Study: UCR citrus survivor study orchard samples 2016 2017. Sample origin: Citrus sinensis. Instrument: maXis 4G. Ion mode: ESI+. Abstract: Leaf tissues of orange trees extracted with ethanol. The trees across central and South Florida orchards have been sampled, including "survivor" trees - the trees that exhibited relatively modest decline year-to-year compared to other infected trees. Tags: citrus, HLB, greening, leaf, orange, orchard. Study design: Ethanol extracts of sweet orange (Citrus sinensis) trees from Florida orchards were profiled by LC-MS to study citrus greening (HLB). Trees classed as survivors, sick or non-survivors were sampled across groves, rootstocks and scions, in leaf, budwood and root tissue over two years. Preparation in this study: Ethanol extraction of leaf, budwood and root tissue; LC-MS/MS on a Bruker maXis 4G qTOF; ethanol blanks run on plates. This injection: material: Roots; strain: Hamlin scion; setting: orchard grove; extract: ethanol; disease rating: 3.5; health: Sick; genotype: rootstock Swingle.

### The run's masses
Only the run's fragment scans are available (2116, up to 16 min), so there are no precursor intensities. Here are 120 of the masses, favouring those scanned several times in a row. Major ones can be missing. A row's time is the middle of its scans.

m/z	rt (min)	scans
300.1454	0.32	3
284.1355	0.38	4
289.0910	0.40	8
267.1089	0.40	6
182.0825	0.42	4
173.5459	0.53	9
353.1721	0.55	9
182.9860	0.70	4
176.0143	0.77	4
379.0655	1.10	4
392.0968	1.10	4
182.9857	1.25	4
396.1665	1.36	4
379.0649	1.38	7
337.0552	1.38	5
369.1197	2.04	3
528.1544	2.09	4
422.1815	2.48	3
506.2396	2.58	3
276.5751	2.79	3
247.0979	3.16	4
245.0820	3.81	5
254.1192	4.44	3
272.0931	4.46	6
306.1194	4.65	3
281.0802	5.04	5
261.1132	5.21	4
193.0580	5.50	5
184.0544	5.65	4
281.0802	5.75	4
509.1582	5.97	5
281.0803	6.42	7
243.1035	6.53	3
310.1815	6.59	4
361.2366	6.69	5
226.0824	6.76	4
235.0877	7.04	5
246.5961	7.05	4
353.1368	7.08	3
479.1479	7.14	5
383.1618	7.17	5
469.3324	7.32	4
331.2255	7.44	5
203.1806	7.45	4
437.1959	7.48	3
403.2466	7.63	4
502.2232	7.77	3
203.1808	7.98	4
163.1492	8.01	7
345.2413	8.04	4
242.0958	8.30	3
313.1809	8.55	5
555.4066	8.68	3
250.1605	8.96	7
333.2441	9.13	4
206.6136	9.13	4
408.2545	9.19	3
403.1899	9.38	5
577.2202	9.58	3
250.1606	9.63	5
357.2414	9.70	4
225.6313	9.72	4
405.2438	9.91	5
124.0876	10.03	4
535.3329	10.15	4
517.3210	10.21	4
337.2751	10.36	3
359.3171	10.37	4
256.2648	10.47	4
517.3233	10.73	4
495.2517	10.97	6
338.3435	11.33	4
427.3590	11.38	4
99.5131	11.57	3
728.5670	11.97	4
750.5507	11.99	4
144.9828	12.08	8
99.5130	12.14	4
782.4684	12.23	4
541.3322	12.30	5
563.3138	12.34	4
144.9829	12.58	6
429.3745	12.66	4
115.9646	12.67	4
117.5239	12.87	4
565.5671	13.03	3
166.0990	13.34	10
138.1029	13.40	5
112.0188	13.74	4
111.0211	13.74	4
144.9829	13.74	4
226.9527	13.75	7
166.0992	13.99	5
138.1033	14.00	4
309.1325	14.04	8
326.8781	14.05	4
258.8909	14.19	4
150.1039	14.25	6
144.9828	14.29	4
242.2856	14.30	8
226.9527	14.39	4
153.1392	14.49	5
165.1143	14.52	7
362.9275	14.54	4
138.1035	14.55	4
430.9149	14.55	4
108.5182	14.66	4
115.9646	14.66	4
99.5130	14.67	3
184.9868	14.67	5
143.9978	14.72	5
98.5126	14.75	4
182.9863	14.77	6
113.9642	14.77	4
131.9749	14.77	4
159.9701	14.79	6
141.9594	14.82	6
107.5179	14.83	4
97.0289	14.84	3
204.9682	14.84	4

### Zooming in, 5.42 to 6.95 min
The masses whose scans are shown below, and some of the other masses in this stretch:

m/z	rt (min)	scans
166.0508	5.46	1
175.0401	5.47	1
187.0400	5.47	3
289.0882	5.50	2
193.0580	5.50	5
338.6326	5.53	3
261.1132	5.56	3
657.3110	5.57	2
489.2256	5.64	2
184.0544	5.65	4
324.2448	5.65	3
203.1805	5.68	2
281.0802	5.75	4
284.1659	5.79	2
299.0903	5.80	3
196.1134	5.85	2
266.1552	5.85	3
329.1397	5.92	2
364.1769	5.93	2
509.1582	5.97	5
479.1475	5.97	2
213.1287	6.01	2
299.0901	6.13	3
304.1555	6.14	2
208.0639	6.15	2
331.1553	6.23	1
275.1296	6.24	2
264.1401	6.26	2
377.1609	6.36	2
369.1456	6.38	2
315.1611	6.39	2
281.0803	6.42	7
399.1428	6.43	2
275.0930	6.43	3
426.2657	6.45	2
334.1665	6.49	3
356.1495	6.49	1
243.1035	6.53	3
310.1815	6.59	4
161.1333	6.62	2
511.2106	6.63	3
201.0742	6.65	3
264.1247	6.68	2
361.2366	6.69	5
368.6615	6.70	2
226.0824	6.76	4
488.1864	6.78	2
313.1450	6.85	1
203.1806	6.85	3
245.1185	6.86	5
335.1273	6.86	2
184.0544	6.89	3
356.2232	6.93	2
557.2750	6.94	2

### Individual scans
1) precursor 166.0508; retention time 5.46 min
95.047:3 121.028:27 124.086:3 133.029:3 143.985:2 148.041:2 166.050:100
The ion is C8H8NO3+. Confidence 1.00.
Peak formulas, by exact mass: 166.050 = precursor; 148.041 = C8H6NO2+ loss of H2O; 121.028 = C7H5O2+ loss of CH3NO

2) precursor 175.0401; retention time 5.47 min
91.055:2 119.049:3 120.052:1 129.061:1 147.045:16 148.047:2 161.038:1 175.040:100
The ion is C10H7O3+. Confidence 1.00.
Peak formulas, by exact mass: 175.040 = precursor; 147.045 = C9H7O2+ loss of CO; 119.049 = C8H7O+ loss of C2O2; 91.055 = C7H7+ loss of C3O3

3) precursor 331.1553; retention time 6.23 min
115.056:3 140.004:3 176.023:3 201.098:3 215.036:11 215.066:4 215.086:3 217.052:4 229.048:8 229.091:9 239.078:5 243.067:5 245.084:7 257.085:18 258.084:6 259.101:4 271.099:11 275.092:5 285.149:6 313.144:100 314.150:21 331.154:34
C19H23O5+; most likely C19H22O5 as [M+H]+. No structure assigned. Confidence 0.93.
Peak formulas, by exact mass: 331.154 = precursor; 313.144 = C19H21O4+ loss of H2O; 285.149 = C18H21O3+ loss of CH2O2; 275.092 = C15H15O5+ loss of C4H8; 271.099 = C16H15O4+ loss of C3H8O; 245.084 = C14H13O4+ loss of C5H10O; 243.067 = C14H11O4+ loss of C5H12O; 215.036 = C12H7O4+ loss of C7H16O

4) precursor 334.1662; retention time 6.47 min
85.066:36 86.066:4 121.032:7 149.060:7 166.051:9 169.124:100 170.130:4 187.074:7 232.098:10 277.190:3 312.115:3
The ion is C18H24NO5+. Confidence 0.99. Class: Benzene and substituted derivatives.
Peak formulas, by exact mass: 232.098 = C13H14NO3+ loss of C5H10O2; 169.124 = C10H17O2+ loss of C8H7NO3; 166.051 = C8H8NO3+ loss of C10H16O2; 149.060 = C9H9O2+ loss of C9H15NO3; 85.066 = C5H9O+

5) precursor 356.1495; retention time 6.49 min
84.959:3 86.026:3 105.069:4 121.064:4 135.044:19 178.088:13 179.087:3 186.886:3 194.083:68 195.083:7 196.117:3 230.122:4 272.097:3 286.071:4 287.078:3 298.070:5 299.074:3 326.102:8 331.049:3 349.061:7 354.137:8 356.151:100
The ion is C18H23NNaO5+. This ion alone may not settle the call. Confidence 0.92.
Peak formulas, by exact mass: 356.151 = precursor; 326.102 = C16H17NNaO5+ loss of C2H6; 298.070 = C14H13NNaO5+ loss of C4H10; 286.071 = C13H13NNaO5+ loss of C5H10; 195.083 = C14H11O+; 194.083 = C10H12NO3+ loss of C8H11NaO2; 178.088 = C10H12NO2+ loss of C8H11NaO3; 135.044 = C8H7O2+

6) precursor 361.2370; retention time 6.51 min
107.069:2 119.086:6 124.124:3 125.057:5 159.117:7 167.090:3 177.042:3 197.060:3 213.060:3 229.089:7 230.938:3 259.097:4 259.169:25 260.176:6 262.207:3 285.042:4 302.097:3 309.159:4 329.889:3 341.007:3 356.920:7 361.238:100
Tentative composition C22H33O4+.

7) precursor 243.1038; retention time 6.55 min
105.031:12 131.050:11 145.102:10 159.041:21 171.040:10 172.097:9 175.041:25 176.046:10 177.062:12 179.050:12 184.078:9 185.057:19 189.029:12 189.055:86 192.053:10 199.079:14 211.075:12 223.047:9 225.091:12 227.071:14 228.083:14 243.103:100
The ion is C15H15O3+. A better scan would help confirm this. Confidence 0.96.
Peak formulas, by exact mass: 243.103 = precursor; 227.071 = C14H11O3+ loss of CH4; 225.091 = C15H13O2+ loss of H2O; 211.075 = C14H11O2+ loss of CH4O; 189.055 = C11H9O3+ loss of C4H6; 179.050 = C13H7O+; 175.041 = C10H7O3+ loss of C5H8; 145.102 = C11H13+ loss of C4H2O3; 131.050 = C9H7O+ loss of C6H8O2
Ranked candidates: Auraptenol, C=C(C)C(O)Cc1c(OC)ccc2ccc(=O)oc12 as [M+H-H2O]+: 0.19; Meranzin, COc1ccc2ccc(=O)oc2c1CC(O)C(C)(C)O as [M+H-2H2O]+: 0.06; Micromarin F, COc1ccc2ccc(=O)oc2c1CC=C(C)CO as [M+H-H2O]+: 0.03; something else: 0.72

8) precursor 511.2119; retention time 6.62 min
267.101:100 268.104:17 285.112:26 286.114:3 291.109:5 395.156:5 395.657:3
Tentative composition C30H32NaO6+. Confidence 0.67.

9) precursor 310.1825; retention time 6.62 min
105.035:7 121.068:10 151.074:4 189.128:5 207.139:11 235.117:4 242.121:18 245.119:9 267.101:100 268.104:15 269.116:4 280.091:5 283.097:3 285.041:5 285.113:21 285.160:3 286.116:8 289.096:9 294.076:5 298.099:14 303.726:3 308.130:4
Tentative composition C20H24NO2+. A better scan would help confirm this. Some main peaks are unassigned, so the spectrum may be mixed.

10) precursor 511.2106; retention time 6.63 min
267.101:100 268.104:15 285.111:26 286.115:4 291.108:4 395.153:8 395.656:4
Tentative composition C30H32NaO6+. Confidence 0.67.
Peak formulas, by exact mass: 395.153 = C23H23O6+ loss of C7H9Na

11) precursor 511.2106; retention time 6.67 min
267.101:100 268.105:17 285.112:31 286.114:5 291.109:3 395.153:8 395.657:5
Tentative composition C30H32NaO6+. Confidence 0.67.
Peak formulas, by exact mass: 395.153 = C23H23O6+ loss of C7H9Na

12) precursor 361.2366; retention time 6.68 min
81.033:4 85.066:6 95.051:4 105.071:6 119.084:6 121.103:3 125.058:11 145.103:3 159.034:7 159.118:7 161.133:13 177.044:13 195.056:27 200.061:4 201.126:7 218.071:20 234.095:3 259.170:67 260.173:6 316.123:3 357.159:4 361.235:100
C20H34NaO4+; most likely C20H34O4 as [M+Na]+. No structure assigned. Confidence 0.87.
Peak formulas, by exact mass: 361.235 = precursor; 201.126 = C12H18NaO+ loss of C8H16O3; 161.133 = C12H17+; 159.118 = C12H15+; 145.103 = C11H13+; 125.058 = C5H10NaO2+; 121.103 = C9H13+; 105.071 = C8H9+; 85.066 = C5H9O+

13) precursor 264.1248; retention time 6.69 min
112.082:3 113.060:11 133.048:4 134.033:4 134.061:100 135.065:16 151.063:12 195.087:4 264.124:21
C14H18NO4+; most likely C14H17NO4 as [M+H]+. No structure assigned. Confidence 0.97. Class: Benzene and substituted derivatives.
Peak formulas, by exact mass: 264.124 = precursor; 134.061 = C8H8NO+ loss of C6H10O3; 113.060 = C6H9O2+ loss of C8H9NO2

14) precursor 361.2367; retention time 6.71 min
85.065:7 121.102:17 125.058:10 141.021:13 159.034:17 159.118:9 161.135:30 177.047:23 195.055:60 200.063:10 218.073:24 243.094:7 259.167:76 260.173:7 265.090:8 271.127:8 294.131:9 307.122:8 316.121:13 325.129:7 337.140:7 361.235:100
Tentative composition C20H34NaO4+. A better scan would help confirm this.

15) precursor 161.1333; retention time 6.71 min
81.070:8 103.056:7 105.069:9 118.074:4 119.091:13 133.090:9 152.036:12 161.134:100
The ion is C12H17+. A better scan would help confirm this.

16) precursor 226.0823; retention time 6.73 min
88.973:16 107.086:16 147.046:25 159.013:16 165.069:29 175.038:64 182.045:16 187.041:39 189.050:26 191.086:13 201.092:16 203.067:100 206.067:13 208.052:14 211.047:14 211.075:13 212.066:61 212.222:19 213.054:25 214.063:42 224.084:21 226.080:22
No confident formula. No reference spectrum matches.

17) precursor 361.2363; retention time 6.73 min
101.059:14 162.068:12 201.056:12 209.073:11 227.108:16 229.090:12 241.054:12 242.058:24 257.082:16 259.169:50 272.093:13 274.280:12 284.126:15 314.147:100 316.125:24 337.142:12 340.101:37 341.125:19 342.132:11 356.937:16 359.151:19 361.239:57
The ion is C20H34NaO4+. A better scan would help confirm this. Some main peaks are unassigned, so the spectrum may be mixed.

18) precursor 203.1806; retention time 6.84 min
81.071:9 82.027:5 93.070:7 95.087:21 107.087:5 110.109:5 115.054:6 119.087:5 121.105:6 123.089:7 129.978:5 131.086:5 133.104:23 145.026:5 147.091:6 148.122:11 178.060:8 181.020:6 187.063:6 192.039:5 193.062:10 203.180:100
Tentative composition C15H23+.

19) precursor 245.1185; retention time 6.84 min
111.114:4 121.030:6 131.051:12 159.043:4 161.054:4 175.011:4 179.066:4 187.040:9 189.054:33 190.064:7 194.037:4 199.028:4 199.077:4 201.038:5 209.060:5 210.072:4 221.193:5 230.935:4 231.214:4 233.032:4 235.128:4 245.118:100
[M+H]+ of C15H16O3; best candidate, uncertain: Osthole, COc1ccc2ccc(=O)oc2c1CC=C(C)C.

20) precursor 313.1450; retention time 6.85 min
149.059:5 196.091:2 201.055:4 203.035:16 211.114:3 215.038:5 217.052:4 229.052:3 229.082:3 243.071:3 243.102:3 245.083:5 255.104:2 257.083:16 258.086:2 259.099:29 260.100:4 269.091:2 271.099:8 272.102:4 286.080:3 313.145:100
The ion is C19H21O4+. Confidence 0.99.
Peak formulas, by exact mass: 313.145 = precursor; 271.099 = C16H15O4+ loss of C3H6; 259.099 = C15H15O4+ loss of C4H6; 257.083 = C15H13O4+ loss of C4H8; 255.104 = C16H15O3+ loss of C3H6O; 245.083 = C14H13O4+ loss of C5H8; 243.102 = C15H15O3+ loss of C4H6O; 229.052 = C13H9O4+ loss of C6H12; 217.052 = C12H9O4+ loss of C7H12; 211.114 = C15H15O+ loss of C4H6O3; 203.035 = C11H7O4+ loss of C8H14; 201.055 = C12H9O3+ loss of C7H12O; 149.059 = C9H9O2+ loss of C10H12O2

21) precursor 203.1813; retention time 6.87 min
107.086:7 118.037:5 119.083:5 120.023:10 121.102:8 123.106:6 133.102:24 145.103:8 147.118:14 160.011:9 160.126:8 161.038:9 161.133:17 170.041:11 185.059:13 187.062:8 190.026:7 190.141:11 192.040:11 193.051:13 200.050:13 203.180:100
The ion is C15H23+. A better scan would help confirm this.

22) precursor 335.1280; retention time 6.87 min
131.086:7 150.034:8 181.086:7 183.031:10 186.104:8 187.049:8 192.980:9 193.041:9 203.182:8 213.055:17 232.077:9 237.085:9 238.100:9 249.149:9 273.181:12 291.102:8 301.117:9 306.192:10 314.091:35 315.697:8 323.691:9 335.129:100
Tentative composition C19H20NaO4+. This ion alone may not settle the call.

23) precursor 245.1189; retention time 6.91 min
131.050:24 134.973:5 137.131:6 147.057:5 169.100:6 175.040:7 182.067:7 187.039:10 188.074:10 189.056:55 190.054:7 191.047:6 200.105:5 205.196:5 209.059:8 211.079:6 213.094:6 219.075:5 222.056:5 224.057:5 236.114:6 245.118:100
C15H17O3+; most likely C15H16O3 as [M+H]+. No structure assigned. Confidence 0.90. Class: Coumarins and derivatives.
Peak formulas, by exact mass: 245.118 = precursor; 189.056 = C11H9O3+ loss of C4H8; 187.039 = C11H7O3+ loss of C4H10; 175.040 = C10H7O3+ loss of C5H10; 131.050 = C9H7O+ loss of C6H10O2
Ranked candidates for C15H16O3 [M+H]+: Osthole, COc1ccc2ccc(=O)oc2c1CC=C(C)C: 0.34; 7-methoxy-8-pent-2-enylchromen-2-one, CCC=CCc1c(OC)ccc2ccc(=O)oc12: 0.06; something else: 0.60

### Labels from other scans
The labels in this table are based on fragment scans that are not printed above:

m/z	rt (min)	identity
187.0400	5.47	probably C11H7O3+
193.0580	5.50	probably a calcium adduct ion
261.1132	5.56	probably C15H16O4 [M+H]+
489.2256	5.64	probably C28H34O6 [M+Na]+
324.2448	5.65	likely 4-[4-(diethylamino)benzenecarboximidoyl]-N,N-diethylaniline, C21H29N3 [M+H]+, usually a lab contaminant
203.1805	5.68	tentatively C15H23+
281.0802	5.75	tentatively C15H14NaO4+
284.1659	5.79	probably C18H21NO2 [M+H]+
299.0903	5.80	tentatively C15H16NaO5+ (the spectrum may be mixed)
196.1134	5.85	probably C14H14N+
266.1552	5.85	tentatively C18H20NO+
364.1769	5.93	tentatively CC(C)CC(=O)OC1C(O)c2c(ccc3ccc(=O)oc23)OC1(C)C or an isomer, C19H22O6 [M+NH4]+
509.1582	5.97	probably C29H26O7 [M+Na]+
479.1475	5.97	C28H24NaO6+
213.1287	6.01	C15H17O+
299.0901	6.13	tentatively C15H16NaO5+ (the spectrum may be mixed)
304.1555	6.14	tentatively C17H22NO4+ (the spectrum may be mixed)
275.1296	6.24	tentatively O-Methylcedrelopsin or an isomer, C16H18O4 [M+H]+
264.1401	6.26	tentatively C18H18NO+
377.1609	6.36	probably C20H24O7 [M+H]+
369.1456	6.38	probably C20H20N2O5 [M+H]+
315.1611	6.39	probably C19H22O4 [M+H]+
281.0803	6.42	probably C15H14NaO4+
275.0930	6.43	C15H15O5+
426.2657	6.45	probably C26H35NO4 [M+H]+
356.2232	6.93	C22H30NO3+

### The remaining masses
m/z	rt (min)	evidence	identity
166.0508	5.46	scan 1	C8H8NO3+
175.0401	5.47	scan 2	C10H7O3+
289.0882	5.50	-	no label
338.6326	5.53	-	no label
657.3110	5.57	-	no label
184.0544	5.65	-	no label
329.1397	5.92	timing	probably [M+H-H2O]+ of the molecule that gives 364.1769 (C19H22O6)
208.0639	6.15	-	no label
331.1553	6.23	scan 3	probably C19H22O5 [M+H]+
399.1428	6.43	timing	probably [M+Na]+ of the molecule that gives 377.1609 (C20H24O7)
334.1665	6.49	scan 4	C18H24NO5+
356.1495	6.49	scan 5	probably C18H23NNaO5+
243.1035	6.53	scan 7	probably C15H15O3+
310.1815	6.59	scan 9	tentatively C20H24NO2+ (the spectrum may be mixed)
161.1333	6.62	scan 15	probably C12H17+
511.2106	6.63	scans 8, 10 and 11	tentatively C30H32NaO6+
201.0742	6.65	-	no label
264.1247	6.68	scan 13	probably C14H17NO4 [M+H]+
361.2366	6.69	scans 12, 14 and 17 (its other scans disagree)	probably C20H34O4 [M+Na]+
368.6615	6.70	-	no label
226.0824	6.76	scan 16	no label
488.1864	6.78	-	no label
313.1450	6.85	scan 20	C19H21O4+
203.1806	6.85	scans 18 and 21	tentatively C15H23+
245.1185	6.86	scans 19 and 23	tentatively Osthole, C15H16O3 [M+H]+
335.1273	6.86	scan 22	tentatively C19H20NaO4+
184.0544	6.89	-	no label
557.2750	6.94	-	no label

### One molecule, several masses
- At 5.93 min, 2 masses probably come from one molecule, tentatively CC(C)CC(=O)OC1C(O)c2c(ccc3ccc(=O)oc23)OC1(C)C or an isomer (C19H22O6): 364.1769 [M+NH4]+ and 329.1397 [M+H-H2O]+.
- At 6.36 min, 2 masses probably come from one molecule, C20H24O7: 377.1609 [M+H]+ and 399.1428 [M+Na]+.